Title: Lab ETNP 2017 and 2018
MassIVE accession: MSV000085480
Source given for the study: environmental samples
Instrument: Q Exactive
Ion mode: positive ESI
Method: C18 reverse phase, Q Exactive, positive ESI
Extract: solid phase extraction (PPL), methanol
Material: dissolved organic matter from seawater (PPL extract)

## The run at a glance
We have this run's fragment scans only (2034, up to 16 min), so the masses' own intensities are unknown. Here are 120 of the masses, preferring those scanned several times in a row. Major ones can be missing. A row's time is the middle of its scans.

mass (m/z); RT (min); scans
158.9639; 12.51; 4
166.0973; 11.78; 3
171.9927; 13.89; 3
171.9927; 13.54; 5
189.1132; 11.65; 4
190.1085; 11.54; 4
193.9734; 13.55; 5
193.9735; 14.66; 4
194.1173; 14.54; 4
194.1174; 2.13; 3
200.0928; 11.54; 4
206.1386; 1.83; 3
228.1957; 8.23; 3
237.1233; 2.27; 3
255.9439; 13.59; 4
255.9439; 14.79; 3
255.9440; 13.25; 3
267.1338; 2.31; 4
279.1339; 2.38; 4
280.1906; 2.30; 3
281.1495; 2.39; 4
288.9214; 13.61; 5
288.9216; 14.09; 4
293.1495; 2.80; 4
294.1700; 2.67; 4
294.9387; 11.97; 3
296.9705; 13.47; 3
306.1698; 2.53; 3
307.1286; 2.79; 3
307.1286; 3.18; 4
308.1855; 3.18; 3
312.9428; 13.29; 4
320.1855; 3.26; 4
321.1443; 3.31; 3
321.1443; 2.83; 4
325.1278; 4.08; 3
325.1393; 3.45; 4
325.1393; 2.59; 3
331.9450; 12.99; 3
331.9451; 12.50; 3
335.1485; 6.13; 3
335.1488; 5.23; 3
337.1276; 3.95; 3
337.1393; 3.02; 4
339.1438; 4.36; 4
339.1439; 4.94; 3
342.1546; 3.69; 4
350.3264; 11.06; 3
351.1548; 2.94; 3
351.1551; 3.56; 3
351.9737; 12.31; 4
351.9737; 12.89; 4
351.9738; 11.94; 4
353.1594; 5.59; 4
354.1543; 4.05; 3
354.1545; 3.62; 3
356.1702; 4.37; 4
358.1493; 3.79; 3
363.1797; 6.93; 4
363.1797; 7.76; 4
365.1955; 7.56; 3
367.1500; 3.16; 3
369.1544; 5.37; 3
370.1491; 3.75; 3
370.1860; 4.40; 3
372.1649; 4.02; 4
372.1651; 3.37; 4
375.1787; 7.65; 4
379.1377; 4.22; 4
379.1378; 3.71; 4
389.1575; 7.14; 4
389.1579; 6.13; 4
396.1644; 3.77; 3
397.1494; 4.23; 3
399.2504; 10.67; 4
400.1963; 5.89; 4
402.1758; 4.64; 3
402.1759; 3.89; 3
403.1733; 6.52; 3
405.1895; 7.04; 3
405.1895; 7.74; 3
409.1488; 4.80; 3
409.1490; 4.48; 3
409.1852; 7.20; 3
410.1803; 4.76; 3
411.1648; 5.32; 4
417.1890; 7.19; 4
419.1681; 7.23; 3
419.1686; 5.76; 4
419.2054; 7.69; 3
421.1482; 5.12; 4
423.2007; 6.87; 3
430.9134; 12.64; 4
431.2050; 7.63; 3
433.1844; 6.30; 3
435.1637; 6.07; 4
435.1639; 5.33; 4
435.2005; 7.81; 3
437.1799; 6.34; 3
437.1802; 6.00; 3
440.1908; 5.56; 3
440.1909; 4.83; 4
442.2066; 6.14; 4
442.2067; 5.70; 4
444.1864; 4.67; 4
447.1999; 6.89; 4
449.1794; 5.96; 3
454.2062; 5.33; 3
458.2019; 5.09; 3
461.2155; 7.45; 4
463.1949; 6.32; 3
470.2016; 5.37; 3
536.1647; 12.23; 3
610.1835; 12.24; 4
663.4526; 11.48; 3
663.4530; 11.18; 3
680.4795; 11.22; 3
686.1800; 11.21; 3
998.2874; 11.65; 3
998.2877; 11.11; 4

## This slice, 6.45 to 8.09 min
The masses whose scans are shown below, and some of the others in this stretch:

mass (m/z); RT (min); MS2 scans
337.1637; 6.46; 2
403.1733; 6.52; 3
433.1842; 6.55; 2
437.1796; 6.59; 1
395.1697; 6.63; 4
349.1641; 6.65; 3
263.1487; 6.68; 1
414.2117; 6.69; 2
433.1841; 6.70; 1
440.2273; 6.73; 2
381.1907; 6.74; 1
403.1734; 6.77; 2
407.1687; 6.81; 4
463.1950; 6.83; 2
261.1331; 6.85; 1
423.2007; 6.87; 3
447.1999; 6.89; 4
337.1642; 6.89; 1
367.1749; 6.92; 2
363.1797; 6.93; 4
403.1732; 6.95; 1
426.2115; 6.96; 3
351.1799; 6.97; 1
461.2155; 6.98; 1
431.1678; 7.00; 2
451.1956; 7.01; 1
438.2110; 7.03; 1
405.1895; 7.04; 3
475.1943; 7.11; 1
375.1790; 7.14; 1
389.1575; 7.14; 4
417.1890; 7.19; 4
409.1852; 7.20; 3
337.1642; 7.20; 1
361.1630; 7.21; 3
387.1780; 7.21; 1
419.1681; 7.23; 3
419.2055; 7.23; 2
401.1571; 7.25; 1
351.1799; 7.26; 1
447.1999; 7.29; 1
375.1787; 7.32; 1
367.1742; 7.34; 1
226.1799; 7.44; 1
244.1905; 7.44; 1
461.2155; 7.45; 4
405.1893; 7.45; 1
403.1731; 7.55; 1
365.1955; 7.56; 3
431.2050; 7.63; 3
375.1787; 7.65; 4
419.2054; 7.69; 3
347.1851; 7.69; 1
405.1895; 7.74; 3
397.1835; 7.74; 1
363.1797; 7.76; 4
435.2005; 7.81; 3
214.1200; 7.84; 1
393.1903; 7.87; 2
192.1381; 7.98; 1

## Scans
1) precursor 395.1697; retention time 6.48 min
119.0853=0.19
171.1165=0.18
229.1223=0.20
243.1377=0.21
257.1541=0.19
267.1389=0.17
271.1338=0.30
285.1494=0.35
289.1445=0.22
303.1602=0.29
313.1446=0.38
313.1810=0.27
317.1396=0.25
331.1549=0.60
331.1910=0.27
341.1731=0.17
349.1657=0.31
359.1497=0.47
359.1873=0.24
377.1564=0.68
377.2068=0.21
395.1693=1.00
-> Ion C20H27O8+, likely [M+H]+ of C20H26O8; structure open.
Peaks: m/z 395.1693 C20H27O8+ precursor; m/z 359.1497 C20H23O6+ (2 H2O lost); m/z 349.1657 C19H25O6+ (CH2O2 lost); m/z 331.1549 C19H23O5+ (CH2O2 + H2O lost); m/z 285.1494 C18H21O3+; m/z 271.1338 C17H19O3+; m/z 267.1389 C18H19O2+; m/z 257.1541 C17H21O2+; m/z 243.1377 C16H19O2+; m/z 229.1223 C15H17O2+; m/z 171.1165 C13H15+; m/z 119.0853 C9H11+

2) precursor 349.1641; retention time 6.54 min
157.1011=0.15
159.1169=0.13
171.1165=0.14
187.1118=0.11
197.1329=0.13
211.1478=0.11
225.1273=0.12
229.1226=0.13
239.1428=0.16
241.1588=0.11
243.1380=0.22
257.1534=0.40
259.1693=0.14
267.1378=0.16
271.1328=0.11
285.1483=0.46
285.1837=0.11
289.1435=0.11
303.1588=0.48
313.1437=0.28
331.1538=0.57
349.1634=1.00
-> Ion formula C19H25O6+; adduct and structure open.
Peaks: m/z 349.1634 C19H25O6+ precursor; m/z 331.1538 C19H23O5+ (H2O lost); m/z 313.1437 C19H21O4+ (2 H2O lost); m/z 303.1588 C18H23O4+ (CH2O2 lost); m/z 289.1435 C17H21O4+ (C2H4O2 lost); m/z 285.1483 C18H21O3+ (CH2O2 + H2O lost); m/z 271.1328 C17H19O3+ (C2H6O3 lost); m/z 267.1378 C18H19O2+; m/z 259.1693 C17H23O2+ (C2H2O4 lost); m/z 257.1534 C17H21O2+ (C2H4O4 lost); m/z 243.1380 C16H19O2+; m/z 241.1588 C17H21O+; m/z 239.1428 C17H19O+; m/z 229.1226 C15H17O2+; m/z 225.1273 C16H17O+; m/z 211.1478 C16H19+; m/z 197.1329 C15H17+; m/z 187.1118 C13H15O+; m/z 171.1165 C13H15+; m/z 159.1169 C12H15+; m/z 157.1011 C12H13+

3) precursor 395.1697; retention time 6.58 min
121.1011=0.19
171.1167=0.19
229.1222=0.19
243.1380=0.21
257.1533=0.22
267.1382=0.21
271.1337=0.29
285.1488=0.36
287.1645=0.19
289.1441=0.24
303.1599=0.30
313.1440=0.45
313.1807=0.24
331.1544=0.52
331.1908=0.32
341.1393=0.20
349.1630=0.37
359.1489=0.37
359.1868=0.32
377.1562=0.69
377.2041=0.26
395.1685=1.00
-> Ion C20H27O8+, likely [M+H]+ of C20H26O8; structure open.
Peaks: m/z 395.1685 C20H27O8+ precursor; m/z 359.1489 C20H23O6+ (2 H2O lost); m/z 341.1393 C20H21O5+ (3 H2O lost); m/z 331.1544 C19H23O5+ (CH2O2 + H2O lost); m/z 313.1440 C19H21O4+; m/z 303.1599 C18H23O4+ (C2H4O4 lost); m/z 289.1441 C17H21O4+; m/z 287.1645 C18H23O3+; m/z 285.1488 C18H21O3+; m/z 271.1337 C17H19O3+; m/z 267.1382 C18H19O2+; m/z 257.1533 C17H21O2+; m/z 243.1380 C16H19O2+; m/z 229.1222 C15H17O2+; m/z 171.1167 C13H15+; m/z 121.1011 C9H13+

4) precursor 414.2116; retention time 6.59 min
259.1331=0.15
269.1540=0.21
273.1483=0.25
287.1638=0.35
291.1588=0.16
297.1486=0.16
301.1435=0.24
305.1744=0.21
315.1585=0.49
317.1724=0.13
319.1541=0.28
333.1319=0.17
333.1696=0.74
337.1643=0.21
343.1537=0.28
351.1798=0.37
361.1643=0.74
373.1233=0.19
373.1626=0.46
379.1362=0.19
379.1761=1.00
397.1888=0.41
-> Ion C20H32NO8+, likely [M+NH4]+ of C20H28O8; structure open.
Peaks: m/z 379.1761 C20H27O7+ (H2O + NH3 lost); m/z 361.1643 C20H25O6+ (2 H2O + NH3 lost); m/z 351.1798 C19H27O6+ (CH5NO2 lost); m/z 343.1537 C20H23O5+; m/z 337.1643 C18H25O6+ (C2H7NO2 lost); m/z 333.1696 C19H25O5+; m/z 319.1541 C18H23O5+; m/z 315.1585 C19H23O4+; m/z 305.1744 C18H25O4+; m/z 301.1435 C18H21O4+; m/z 297.1486 C19H21O3+; m/z 291.1588 C17H23O4+; m/z 287.1638 C18H23O3+; m/z 273.1483 C17H21O3+; m/z 269.1540 C18H21O2+

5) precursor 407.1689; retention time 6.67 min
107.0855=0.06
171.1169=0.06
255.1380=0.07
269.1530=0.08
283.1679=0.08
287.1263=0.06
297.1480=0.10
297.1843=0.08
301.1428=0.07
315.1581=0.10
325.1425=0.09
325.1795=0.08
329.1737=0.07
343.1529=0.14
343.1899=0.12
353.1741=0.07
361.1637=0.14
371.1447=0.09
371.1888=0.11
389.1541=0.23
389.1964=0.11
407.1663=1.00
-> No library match. No confident formula. Precursor loses CH2O2 to 361.1637, CH2O2 + H2O to 343.1529. Fragments with one fitting formula: 171.1169 C13H15+, 107.0855 C8H11+.

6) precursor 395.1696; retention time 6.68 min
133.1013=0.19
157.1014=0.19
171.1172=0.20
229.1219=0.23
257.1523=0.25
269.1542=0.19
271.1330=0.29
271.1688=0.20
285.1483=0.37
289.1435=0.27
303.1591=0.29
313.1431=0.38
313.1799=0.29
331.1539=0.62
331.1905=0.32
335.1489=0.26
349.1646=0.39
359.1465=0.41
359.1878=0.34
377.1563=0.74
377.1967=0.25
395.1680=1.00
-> Ion C20H27O8+, likely [M+H]+ of C20H26O8; structure open.
Peaks: m/z 395.1680 C20H27O8+ precursor; m/z 349.1646 C19H25O6+ (CH2O2 lost); m/z 335.1489 C18H23O6+ (C2H4O2 lost); m/z 331.1539 C19H23O5+ (CH2O2 + H2O lost); m/z 313.1431 C19H21O4+; m/z 303.1591 C18H23O4+ (C2H4O4 lost); m/z 289.1435 C17H21O4+; m/z 285.1483 C18H21O3+; m/z 271.1688 C18H23O2+; m/z 271.1330 C17H19O3+; m/z 269.1542 C18H21O2+; m/z 229.1219 C15H17O2+; m/z 171.1172 C13H15+; m/z 157.1014 C12H13+; m/z 133.1013 C10H13+

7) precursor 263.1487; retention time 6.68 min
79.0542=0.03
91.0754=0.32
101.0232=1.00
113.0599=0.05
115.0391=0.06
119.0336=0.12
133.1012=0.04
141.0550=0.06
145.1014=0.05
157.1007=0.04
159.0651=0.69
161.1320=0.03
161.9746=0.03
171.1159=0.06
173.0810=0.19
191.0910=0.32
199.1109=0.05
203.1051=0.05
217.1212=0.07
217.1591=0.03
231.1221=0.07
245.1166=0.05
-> Ion C12H23O6+, likely [M+H]+ of C12H22O6; structure open.
Peaks: m/z 231.1221 C11H19O5+ (CH4O lost); m/z 191.0910 C8H15O5+ (C4H8O lost); m/z 173.0810 C8H13O4+ (C4H10O2 lost); m/z 159.0651 C7H11O4+; m/z 145.1014 C11H13+; m/z 141.0550 C7H9O3+; m/z 133.1012 C10H13+; m/z 119.0336 C4H7O4+; m/z 115.0391 C5H7O3+; m/z 113.0599 C6H9O2+; m/z 101.0232 C4H5O3+; m/z 91.0754 C4H11O2+
Possible structures for C12H22O6 [M+H]+ (probability): bis(2-methoxypropyl) butanedioate, COC(C)COC(=O)CCC(=O)OCC(C)OC: 0.09; bis(3-methoxypropyl) butanedioate, COCCCOC(=O)CCC(=O)OCCCOC (in silico): 0.06; bis(1-methoxypropan-2-yl) butanedioate, COCC(C)OC(=O)CCC(=O)OC(C)COC (in silico): 0.03; not listed: 0.82

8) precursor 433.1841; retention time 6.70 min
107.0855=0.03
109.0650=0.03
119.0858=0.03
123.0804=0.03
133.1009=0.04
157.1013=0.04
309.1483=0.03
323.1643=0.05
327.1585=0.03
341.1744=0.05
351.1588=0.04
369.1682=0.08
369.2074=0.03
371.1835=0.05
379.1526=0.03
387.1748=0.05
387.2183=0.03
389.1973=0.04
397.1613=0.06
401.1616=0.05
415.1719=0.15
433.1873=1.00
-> Ion C23H29O8+, likely [M+H]+ of C23H28O8; structure open. A better scan would help confirm this.
Peaks: m/z 433.1873 C23H29O8+ precursor; m/z 379.1526 C23H23O5+ (3 H2O lost); m/z 351.1588 C22H23O4+; m/z 341.1744 C21H25O4+ (C2H4O4 lost); m/z 327.1585 C20H23O4+; m/z 323.1643 C21H23O3+; m/z 309.1483 C20H21O3+; m/z 157.1013 C12H13+; m/z 133.1009 C10H13+; m/z 123.0804 C8H11O+; m/z 119.0858 C9H11+; m/z 109.0650 C7H9O+; m/z 107.0855 C8H11+
Possible structures for C23H28O8 [M+H]+ (probability): CC1(C)OC(=O)C=CC2(C)C1CC(=O)C1(C)C2CCC2(C)C(C(=O)O)OC(=O)C3OC321: 0.16; not listed: 0.84

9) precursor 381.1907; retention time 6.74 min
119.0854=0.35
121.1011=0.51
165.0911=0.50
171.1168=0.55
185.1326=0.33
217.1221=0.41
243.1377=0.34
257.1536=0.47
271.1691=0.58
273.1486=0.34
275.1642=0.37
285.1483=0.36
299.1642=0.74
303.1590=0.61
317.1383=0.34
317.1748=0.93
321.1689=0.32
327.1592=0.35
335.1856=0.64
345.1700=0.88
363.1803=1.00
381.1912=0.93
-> Ion C20H29O7+, likely [M+H]+ of C20H28O7; structure open.
Peaks: m/z 381.1912 C20H29O7+ precursor; m/z 363.1803 C20H27O6+ (H2O lost); m/z 345.1700 C20H25O5+ (2 H2O lost); m/z 335.1856 C19H27O5+ (CH2O2 lost); m/z 327.1592 C20H23O4+ (3 H2O lost); m/z 321.1689 C18H25O5+ (C2H4O2 lost); m/z 317.1748 C19H25O4+ (CH2O2 + H2O lost); m/z 317.1383 C18H21O5+; m/z 303.1590 C18H23O4+ (C2H6O3 lost); m/z 299.1642 C19H23O3+; m/z 285.1483 C18H21O3+; m/z 275.1642 C17H23O3+; m/z 273.1486 C17H21O3+; m/z 271.1691 C18H23O2+; m/z 257.1536 C17H21O2+; m/z 243.1377 C16H19O2+; m/z 217.1221 C14H17O2+; m/z 185.1326 C14H17+; m/z 171.1168 C13H15+; m/z 165.0911 C10H13O2+; m/z 121.1011 C9H13+; m/z 119.0854 C9H11+

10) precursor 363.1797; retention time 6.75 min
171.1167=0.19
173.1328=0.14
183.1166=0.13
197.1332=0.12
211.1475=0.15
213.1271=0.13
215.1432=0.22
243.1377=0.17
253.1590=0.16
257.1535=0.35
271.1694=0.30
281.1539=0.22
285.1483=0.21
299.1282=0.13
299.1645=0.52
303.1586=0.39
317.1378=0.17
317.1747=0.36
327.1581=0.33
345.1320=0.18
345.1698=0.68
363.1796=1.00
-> Ion formula C20H27O6+; adduct and structure open.
Peaks: m/z 363.1796 C20H27O6+ precursor; m/z 345.1698 C20H25O5+ (H2O lost); m/z 327.1581 C20H23O4+ (2 H2O lost); m/z 317.1747 C19H25O4+ (CH2O2 lost); m/z 317.1378 C18H21O5+ (C2H6O lost); m/z 303.1586 C18H23O4+ (C2H4O2 lost); m/z 299.1645 C19H23O3+ (CH2O2 + H2O lost); m/z 299.1282 C18H19O4+; m/z 285.1483 C18H21O3+ (C2H6O3 lost); m/z 281.1539 C19H21O2+; m/z 271.1694 C18H23O2+ (C2H4O4 lost); m/z 257.1535 C17H21O2+; m/z 253.1590 C18H21O+; m/z 243.1377 C16H19O2+; m/z 215.1432 C15H19O+; m/z 213.1271 C15H17O+; m/z 211.1475 C16H19+; m/z 197.1332 C15H17+; m/z 183.1166 C14H15+; m/z 173.1328 C13H17+; m/z 171.1167 C13H15+

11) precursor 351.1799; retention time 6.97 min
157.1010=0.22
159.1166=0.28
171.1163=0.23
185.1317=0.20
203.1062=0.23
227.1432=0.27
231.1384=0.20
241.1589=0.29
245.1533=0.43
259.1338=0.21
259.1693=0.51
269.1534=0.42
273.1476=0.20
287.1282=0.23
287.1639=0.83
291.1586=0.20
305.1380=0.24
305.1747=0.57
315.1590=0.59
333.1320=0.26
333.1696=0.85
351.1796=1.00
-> Ion C19H27O6+, likely [M+H]+ of C19H26O6; structure open.
Peaks: m/z 351.1796 C19H27O6+ precursor; m/z 333.1696 C19H25O5+ (H2O lost); m/z 315.1590 C19H23O4+ (2 H2O lost); m/z 305.1747 C18H25O4+ (CH2O2 lost); m/z 305.1380 C17H21O5+ (C2H6O lost); m/z 291.1586 C17H23O4+ (C2H4O2 lost); m/z 287.1639 C18H23O3+ (CH2O2 + H2O lost); m/z 287.1282 C17H19O4+; m/z 273.1476 C17H21O3+ (C2H6O3 lost); m/z 269.1534 C18H21O2+; m/z 259.1693 C17H23O2+ (C2H4O4 lost); m/z 245.1533 C16H21O2+; m/z 241.1589 C17H21O+; m/z 231.1384 C15H19O2+; m/z 227.1432 C16H19O+; m/z 203.1062 C13H15O2+; m/z 185.1317 C14H17+; m/z 171.1163 C13H15+; m/z 159.1166 C12H15+; m/z 157.1010 C12H13+

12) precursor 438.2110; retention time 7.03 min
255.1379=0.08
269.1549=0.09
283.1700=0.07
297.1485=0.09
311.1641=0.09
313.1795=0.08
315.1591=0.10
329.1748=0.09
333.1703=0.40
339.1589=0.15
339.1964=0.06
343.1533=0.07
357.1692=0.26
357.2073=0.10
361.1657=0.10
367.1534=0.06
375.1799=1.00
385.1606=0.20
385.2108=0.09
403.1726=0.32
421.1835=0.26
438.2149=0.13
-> Ion C22H32NO8+, likely [M+NH4]+ of C22H28O8; structure open.
Peaks: m/z 438.2149 C22H32NO8+ precursor; m/z 375.1799 C21H27O6+ (CH5NO2 lost); m/z 367.1534 C22H23O5+; m/z 361.1657 C20H25O6+ (C2H7NO2 lost); m/z 357.1692 C21H25O5+; m/z 343.1533 C20H23O5+; m/z 339.1589 C21H23O4+; m/z 333.1703 C19H25O5+; m/z 329.1748 C20H25O4+; m/z 315.1591 C19H23O4+; m/z 313.1795 C20H25O3+; m/z 311.1641 C20H23O3+; m/z 297.1485 C19H21O3+; m/z 283.1700 C19H23O2+; m/z 255.1379 C17H19O2+

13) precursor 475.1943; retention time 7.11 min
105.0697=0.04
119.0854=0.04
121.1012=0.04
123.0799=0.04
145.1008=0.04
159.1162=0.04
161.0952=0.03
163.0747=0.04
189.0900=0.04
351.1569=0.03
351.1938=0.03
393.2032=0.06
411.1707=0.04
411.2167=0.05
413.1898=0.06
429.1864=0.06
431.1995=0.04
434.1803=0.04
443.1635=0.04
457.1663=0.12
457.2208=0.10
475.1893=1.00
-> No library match. No confident formula. Fragments with one fitting formula: 145.1008 C11H13+, 121.1012 C9H13+, 119.0854 C9H11+, 105.0697 C8H9+.

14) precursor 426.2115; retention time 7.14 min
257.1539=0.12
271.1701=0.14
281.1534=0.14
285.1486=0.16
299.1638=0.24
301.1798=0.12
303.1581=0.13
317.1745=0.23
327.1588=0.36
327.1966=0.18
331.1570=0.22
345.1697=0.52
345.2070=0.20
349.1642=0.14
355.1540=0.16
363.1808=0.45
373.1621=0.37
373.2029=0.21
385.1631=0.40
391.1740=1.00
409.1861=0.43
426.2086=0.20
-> Ion C21H32NO8+, likely [M+NH4]+ of C21H28O8; structure open.
Peaks: m/z 426.2086 C21H32NO8+ precursor; m/z 409.1861 C21H29O8+ (NH3 lost); m/z 391.1740 C21H27O7+ (H2O + NH3 lost); m/z 363.1808 C20H27O6+ (CH5NO2 lost); m/z 355.1540 C21H23O5+; m/z 349.1642 C19H25O6+ (C2H7NO2 lost); m/z 345.1697 C20H25O5+; m/z 327.1588 C20H23O4+; m/z 317.1745 C19H25O4+; m/z 303.1581 C18H23O4+; m/z 301.1798 C19H25O3+; m/z 299.1638 C19H23O3+; m/z 285.1486 C18H21O3+; m/z 281.1534 C19H21O2+; m/z 271.1701 C18H23O2+; m/z 257.1539 C17H21O2+

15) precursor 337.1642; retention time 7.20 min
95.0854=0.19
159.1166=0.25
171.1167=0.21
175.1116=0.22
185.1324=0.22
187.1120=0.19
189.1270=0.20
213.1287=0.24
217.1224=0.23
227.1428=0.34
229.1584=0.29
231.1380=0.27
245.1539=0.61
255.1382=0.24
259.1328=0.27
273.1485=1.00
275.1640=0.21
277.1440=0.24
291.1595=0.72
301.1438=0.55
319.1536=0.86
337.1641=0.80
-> Ion C18H25O6+, likely [M+H]+ of C18H24O6; structure open.
Peaks: m/z 337.1641 C18H25O6+ precursor; m/z 319.1536 C18H23O5+ (H2O lost); m/z 301.1438 C18H21O4+ (2 H2O lost); m/z 291.1595 C17H23O4+ (CH2O2 lost); m/z 277.1440 C16H21O4+ (C2H4O2 lost); m/z 275.1640 C17H23O3+ (CH2O3 lost); m/z 273.1485 C17H21O3+ (CH2O2 + H2O lost); m/z 259.1328 C16H19O3+ (C2H6O3 lost); m/z 255.1382 C17H19O2+; m/z 245.1539 C16H21O2+ (C2H4O4 lost); m/z 231.1380 C15H19O2+; m/z 229.1584 C16H21O+; m/z 227.1428 C16H19O+; m/z 217.1224 C14H17O2+; m/z 189.1270 C13H17O+; m/z 187.1120 C13H15O+; m/z 185.1324 C14H17+; m/z 175.1116 C12H15O+; m/z 171.1167 C13H15+; m/z 159.1166 C12H15+; m/z 95.0854 C7H11+

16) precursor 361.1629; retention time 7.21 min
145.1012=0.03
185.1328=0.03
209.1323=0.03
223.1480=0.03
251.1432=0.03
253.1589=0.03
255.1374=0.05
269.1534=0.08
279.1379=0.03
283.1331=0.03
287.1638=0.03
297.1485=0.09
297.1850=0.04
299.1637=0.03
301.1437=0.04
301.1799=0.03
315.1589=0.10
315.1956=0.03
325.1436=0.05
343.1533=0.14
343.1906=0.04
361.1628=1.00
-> Ion C20H25O6+, likely [M+H]+ of C20H24O6; structure open.
Peaks: m/z 361.1628 C20H25O6+ precursor; m/z 343.1533 C20H23O5+ (H2O lost); m/z 325.1436 C20H21O4+ (2 H2O lost); m/z 315.1589 C19H23O4+ (CH2O2 lost); m/z 301.1437 C18H21O4+ (C2H4O2 lost); m/z 299.1637 C19H23O3+ (CH2O3 lost); m/z 297.1485 C19H21O3+ (CH2O2 + H2O lost); m/z 287.1638 C18H23O3+ (C2H2O3 lost); m/z 283.1331 C18H19O3+ (C2H6O3 lost); m/z 279.1379 C19H19O2+; m/z 269.1534 C18H21O2+ (C2H4O4 lost); m/z 255.1374 C17H19O2+; m/z 253.1589 C18H21O+; m/z 251.1432 C18H19O+; m/z 223.1480 C17H19+; m/z 209.1323 C16H17+; m/z 185.1328 C14H17+; m/z 145.1012 C11H13+

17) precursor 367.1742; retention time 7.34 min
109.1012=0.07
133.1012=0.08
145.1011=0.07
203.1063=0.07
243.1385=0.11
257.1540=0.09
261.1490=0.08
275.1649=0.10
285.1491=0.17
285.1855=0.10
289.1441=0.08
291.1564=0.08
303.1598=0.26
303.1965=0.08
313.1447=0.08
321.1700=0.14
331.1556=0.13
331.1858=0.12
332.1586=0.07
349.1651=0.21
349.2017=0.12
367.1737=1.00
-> Ion C19H27O7+, likely [M+H]+ of C19H26O7; structure open.
Peaks: m/z 367.1737 C19H27O7+ precursor; m/z 349.1651 C19H25O6+ (H2O lost); m/z 321.1700 C18H25O5+ (CH2O2 lost); m/z 303.1598 C18H23O4+ (CH2O2 + H2O lost); m/z 289.1441 C17H21O4+ (C2H6O3 lost); m/z 285.1491 C18H21O3+; m/z 275.1649 C17H23O3+ (C2H4O4 lost); m/z 261.1490 C16H21O3+; m/z 257.1540 C17H21O2+; m/z 243.1385 C16H19O2+; m/z 203.1063 C13H15O2+; m/z 145.1011 C11H13+; m/z 133.1012 C10H13+; m/z 109.1012 C8H13+

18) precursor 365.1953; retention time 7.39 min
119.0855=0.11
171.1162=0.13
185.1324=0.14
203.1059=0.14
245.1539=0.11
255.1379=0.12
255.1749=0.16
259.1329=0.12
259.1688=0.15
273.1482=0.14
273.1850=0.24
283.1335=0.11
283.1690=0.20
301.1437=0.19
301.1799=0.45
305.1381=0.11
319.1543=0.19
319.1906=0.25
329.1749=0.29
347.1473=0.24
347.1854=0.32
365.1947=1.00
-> Ion C20H29O6+, likely [M+H]+ of C20H28O6; structure open.
Peaks: m/z 365.1947 C20H29O6+ precursor; m/z 347.1854 C20H27O5+ (H2O lost); m/z 329.1749 C20H25O4+ (2 H2O lost); m/z 319.1906 C19H27O4+ (CH2O2 lost); m/z 319.1543 C18H23O5+ (C2H6O lost); m/z 305.1381 C17H21O5+ (C3H8O lost); m/z 301.1799 C19H25O3+ (CH2O2 + H2O lost); m/z 301.1437 C18H21O4+; m/z 283.1690 C19H23O2+; m/z 283.1335 C18H19O3+; m/z 273.1850 C18H25O2+ (C2H4O4 lost); m/z 273.1482 C17H21O3+ (C3H8O3 lost); m/z 259.1688 C17H23O2+; m/z 259.1329 C16H19O3+; m/z 255.1749 C18H23O+; m/z 255.1379 C17H19O2+; m/z 245.1539 C16H21O2+; m/z 203.1059 C13H15O2+; m/z 185.1324 C14H17+; m/z 171.1162 C13H15+; m/z 119.0855 C9H11+

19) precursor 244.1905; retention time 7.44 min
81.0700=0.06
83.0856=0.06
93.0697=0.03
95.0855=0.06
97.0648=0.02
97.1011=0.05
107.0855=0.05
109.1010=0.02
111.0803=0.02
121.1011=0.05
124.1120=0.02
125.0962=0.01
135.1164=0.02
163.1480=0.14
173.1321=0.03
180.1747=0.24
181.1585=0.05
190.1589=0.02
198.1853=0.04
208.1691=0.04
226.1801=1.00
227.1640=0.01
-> Ion C13H26NO3+, likely [M+H]+ of C13H25NO3; structure open. Class: Fatty Acyls.
Peaks: m/z 226.1801 C13H24NO2+ (H2O lost); m/z 208.1691 C13H22NO+ (2 H2O lost); m/z 181.1585 C12H21O+ (CH5NO2 lost); m/z 180.1747 C12H22N+ (CH2O2 + H2O lost); m/z 163.1480 C12H19+; m/z 121.1011 C9H13+; m/z 107.0855 C8H11+; m/z 97.1011 C7H13+; m/z 95.0855 C7H11+; m/z 83.0856 C6H11+; m/z 81.0700 C6H9+
Possible structures for C13H25NO3 [M+H]+ (probability): 13-amino-13-oxotridecanoic acid, NC(=O)CCCCCCCCCCCC(=O)O (in silico): 0.21; not listed: 0.79

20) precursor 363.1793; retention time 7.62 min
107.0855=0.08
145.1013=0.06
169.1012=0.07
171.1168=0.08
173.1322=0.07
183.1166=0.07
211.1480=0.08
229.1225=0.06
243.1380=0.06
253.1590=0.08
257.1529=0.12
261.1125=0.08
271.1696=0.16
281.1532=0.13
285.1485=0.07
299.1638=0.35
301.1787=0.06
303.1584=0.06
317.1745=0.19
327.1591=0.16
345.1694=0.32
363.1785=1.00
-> Ion C20H27O6+, likely [M+H]+ of C20H26O6; structure open.
Peaks: m/z 363.1785 C20H27O6+ precursor; m/z 345.1694 C20H25O5+ (H2O lost); m/z 327.1591 C20H23O4+ (2 H2O lost); m/z 317.1745 C19H25O4+ (CH2O2 lost); m/z 303.1584 C18H23O4+ (C2H4O2 lost); m/z 301.1787 C19H25O3+ (CH2O3 lost); m/z 299.1638 C19H23O3+ (CH2O2 + H2O lost); m/z 285.1485 C18H21O3+ (C2H6O3 lost); m/z 281.1532 C19H21O2+; m/z 271.1696 C18H23O2+ (C2H4O4 lost); m/z 261.1125 C15H17O4+; m/z 257.1529 C17H21O2+; m/z 253.1590 C18H21O+; m/z 243.1380 C16H19O2+; m/z 229.1225 C15H17O2+; m/z 211.1480 C16H19+; m/z 183.1166 C14H15+; m/z 173.1322 C13H17+; m/z 171.1168 C13H15+; m/z 169.1012 C13H13+; m/z 145.1013 C11H13+; m/z 107.0855 C8H11+

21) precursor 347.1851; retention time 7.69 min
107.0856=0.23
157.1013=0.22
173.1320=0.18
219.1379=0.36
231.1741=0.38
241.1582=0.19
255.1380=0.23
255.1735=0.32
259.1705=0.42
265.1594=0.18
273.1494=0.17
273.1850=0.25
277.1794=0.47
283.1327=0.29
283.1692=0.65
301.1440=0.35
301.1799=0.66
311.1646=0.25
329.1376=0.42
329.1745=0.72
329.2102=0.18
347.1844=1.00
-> Ion formula C20H27O5+; adduct and structure open.
Peaks: m/z 347.1844 C20H27O5+ precursor; m/z 329.1745 C20H25O4+ (H2O lost); m/z 311.1646 C20H23O3+ (2 H2O lost); m/z 301.1799 C19H25O3+ (CH2O2 lost); m/z 301.1440 C18H21O4+ (C2H6O lost); m/z 283.1692 C19H23O2+ (CH2O2 + H2O lost); m/z 283.1327 C18H19O3+; m/z 277.1794 C17H25O3+ (C3H2O2 lost); m/z 273.1850 C18H25O2+ (C2H2O3 lost); m/z 273.1494 C17H21O3+ (C3H6O2 lost); m/z 265.1594 C19H21O+; m/z 255.1735 C18H23O+ (C2H4O4 lost); m/z 255.1380 C17H19O2+ (C3H8O3 lost); m/z 241.1582 C17H21O+; m/z 231.1741 C16H23O+; m/z 219.1379 C14H19O2+; m/z 173.1320 C13H17+; m/z 157.1013 C12H13+; m/z 107.0856 C8H11+

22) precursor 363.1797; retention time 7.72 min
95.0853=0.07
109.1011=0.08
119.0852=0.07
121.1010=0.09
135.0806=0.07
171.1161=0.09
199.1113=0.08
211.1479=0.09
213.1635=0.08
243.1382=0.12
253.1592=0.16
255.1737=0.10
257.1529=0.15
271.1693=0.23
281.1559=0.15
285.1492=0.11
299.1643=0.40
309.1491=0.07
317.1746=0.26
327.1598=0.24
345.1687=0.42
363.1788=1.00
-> Ion C20H27O6+, likely [M+H]+ of C20H26O6; structure open.
Peaks: m/z 363.1788 C20H27O6+ precursor; m/z 345.1687 C20H25O5+ (H2O lost); m/z 327.1598 C20H23O4+ (2 H2O lost); m/z 317.1746 C19H25O4+ (CH2O2 lost); m/z 309.1491 C20H21O3+ (3 H2O lost); m/z 299.1643 C19H23O3+ (CH2O2 + H2O lost); m/z 285.1492 C18H21O3+ (C2H6O3 lost); m/z 271.1693 C18H23O2+ (C2H4O4 lost); m/z 257.1529 C17H21O2+; m/z 255.1737 C18H23O+; m/z 253.1592 C18H21O+; m/z 243.1382 C16H19O2+; m/z 213.1635 C16H21+; m/z 211.1479 C16H19+; m/z 199.1113 C14H15O+; m/z 171.1161 C13H15+; m/z 135.0806 C9H11O+; m/z 121.1010 C9H13+; m/z 119.0852 C9H11+; m/z 109.1011 C8H13+; m/z 95.0853 C7H11+

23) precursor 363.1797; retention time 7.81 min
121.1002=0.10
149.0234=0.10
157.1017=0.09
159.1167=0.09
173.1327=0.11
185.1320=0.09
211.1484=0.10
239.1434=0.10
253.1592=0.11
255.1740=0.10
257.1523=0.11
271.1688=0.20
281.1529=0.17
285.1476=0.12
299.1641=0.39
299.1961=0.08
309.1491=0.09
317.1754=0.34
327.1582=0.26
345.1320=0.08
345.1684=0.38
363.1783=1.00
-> Ion C20H27O6+, likely [M+H]+ of C20H26O6; structure open.
Peaks: m/z 363.1783 C20H27O6+ precursor; m/z 345.1684 C20H25O5+ (H2O lost); m/z 327.1582 C20H23O4+ (2 H2O lost); m/z 317.1754 C19H25O4+ (CH2O2 lost); m/z 309.1491 C20H21O3+ (3 H2O lost); m/z 299.1641 C19H23O3+ (CH2O2 + H2O lost); m/z 285.1476 C18H21O3+ (C2H6O3 lost); m/z 281.1529 C19H21O2+; m/z 271.1688 C18H23O2+ (C2H4O4 lost); m/z 255.1740 C18H23O+; m/z 253.1592 C18H21O+; m/z 239.1434 C17H19O+; m/z 211.1484 C16H19+; m/z 185.1320 C14H17+; m/z 173.1327 C13H17+; m/z 159.1167 C12H15+; m/z 157.1017 C12H13+; m/z 149.0234 C8H5O3+; m/z 121.1002 C9H13+

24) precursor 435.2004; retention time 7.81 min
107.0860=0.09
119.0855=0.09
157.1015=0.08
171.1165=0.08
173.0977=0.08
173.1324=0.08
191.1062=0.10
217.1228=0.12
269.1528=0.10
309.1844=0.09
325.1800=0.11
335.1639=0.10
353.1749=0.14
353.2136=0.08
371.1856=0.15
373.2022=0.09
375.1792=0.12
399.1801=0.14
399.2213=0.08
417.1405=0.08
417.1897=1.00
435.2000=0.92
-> Ion formula C23H31O8+; adduct and structure open.
Peaks: m/z 435.2000 C23H31O8+ precursor; m/z 417.1897 C23H29O7+ (H2O lost); m/z 399.1801 C23H27O6+ (2 H2O lost); m/z 375.1792 C21H27O6+ (C2H4O2 lost); m/z 371.1856 C22H27O5+ (CH2O2 + H2O lost); m/z 353.1749 C22H25O4+; m/z 335.1639 C22H23O3+; m/z 325.1800 C21H25O3+; m/z 309.1844 C21H25O2+; m/z 269.1528 C18H21O2+; m/z 217.1228 C14H17O2+; m/z 191.1062 C12H15O2+; m/z 173.1324 C13H17+; m/z 171.1165 C13H15+; m/z 157.1015 C12H13+; m/z 119.0855 C9H11+; m/z 107.0860 C8H11+

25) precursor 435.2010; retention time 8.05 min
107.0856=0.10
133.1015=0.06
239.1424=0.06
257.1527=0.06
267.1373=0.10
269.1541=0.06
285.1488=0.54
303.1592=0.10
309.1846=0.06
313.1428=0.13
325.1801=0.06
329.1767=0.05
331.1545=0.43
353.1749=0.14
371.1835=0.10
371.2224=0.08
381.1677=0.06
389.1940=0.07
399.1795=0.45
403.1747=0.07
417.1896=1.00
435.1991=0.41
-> Ion C23H31O8+, likely [M+H]+ of C23H30O8; structure open.
Peaks: m/z 435.1991 C23H31O8+ precursor; m/z 417.1896 C23H29O7+ (H2O lost); m/z 403.1747 C22H27O7+ (CH4O lost); m/z 399.1795 C23H27O6+ (2 H2O lost); m/z 353.1749 C22H25O4+; m/z 331.1545 C19H23O5+; m/z 325.1801 C21H25O3+; m/z 313.1428 C19H21O4+; m/z 309.1846 C21H25O2+; m/z 303.1592 C18H23O4+; m/z 285.1488 C18H21O3+; m/z 269.1541 C18H21O2+; m/z 267.1373 C18H19O2+; m/z 257.1527 C17H21O2+; m/z 239.1424 C17H19O+; m/z 133.1015 C10H13+; m/z 107.0856 C8H11+

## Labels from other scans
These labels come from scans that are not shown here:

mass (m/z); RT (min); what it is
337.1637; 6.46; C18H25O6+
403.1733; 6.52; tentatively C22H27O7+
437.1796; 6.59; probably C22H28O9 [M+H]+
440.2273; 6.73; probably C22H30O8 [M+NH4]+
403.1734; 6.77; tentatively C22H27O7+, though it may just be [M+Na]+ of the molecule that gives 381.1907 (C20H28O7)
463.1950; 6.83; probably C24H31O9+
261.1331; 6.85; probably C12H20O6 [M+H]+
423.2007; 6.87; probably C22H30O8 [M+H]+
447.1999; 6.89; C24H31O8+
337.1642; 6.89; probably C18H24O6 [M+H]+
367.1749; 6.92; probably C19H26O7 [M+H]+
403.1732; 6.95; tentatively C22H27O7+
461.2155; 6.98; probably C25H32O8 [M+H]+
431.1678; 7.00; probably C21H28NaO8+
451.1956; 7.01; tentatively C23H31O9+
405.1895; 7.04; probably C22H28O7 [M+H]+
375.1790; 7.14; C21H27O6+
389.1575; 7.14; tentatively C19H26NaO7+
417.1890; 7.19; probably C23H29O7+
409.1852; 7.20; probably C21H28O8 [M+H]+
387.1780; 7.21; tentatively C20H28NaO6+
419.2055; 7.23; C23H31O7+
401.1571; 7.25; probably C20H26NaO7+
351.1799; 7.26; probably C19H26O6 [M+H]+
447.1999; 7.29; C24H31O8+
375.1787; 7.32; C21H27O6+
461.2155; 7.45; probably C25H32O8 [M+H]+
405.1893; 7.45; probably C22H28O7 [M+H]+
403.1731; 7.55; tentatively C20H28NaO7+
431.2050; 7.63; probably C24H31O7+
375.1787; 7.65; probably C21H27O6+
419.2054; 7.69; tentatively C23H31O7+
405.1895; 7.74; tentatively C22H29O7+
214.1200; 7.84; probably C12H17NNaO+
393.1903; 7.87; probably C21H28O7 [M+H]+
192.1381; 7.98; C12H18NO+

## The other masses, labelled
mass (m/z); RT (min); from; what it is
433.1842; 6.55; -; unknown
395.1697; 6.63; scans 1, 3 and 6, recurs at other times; probably C20H26O8 [M+H]+ (perhaps background, or a peak's tail)
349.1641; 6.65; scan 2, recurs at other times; C19H25O6+ (perhaps background, or a peak's tail)
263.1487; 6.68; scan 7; probably C12H22O6 [M+H]+
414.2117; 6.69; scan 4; probably C20H28O8 [M+NH4]+
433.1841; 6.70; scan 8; probably C23H28O8 [M+H]+
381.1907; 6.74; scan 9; probably C20H28O7 [M+H]+
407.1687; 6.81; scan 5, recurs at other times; unknown (perhaps background, or a peak's tail)
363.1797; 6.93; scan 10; C20H27O6+
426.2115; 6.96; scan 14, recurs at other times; probably C21H28O8 [M+NH4]+ (perhaps background, or a peak's tail)
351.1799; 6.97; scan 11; probably C19H26O6 [M+H]+
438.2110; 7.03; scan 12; probably C22H28O8 [M+NH4]+
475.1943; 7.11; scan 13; unknown
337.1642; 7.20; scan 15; probably C18H24O6 [M+H]+
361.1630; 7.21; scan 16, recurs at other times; probably C20H24O6 [M+H]+ (perhaps background, or a peak's tail)
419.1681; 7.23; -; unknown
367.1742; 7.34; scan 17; probably C19H26O7 [M+H]+
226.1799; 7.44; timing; probably [M+H-H2O]+ of the molecule that gives 244.1905 (C13H25NO3)
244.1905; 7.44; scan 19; probably C13H25NO3 [M+H]+
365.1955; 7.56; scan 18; probably C20H28O6 [M+H]+
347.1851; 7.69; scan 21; C20H27O5+
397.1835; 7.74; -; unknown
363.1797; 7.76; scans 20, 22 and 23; probably C20H26O6 [M+H]+
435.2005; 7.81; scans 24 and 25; probably C23H30O8 [M+H]+

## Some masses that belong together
- At 7.44 min, 2 masses probably come from one molecule, C13H25NO3: 244.1905 [M+H]+ and 226.1799 [M+H-H2O]+.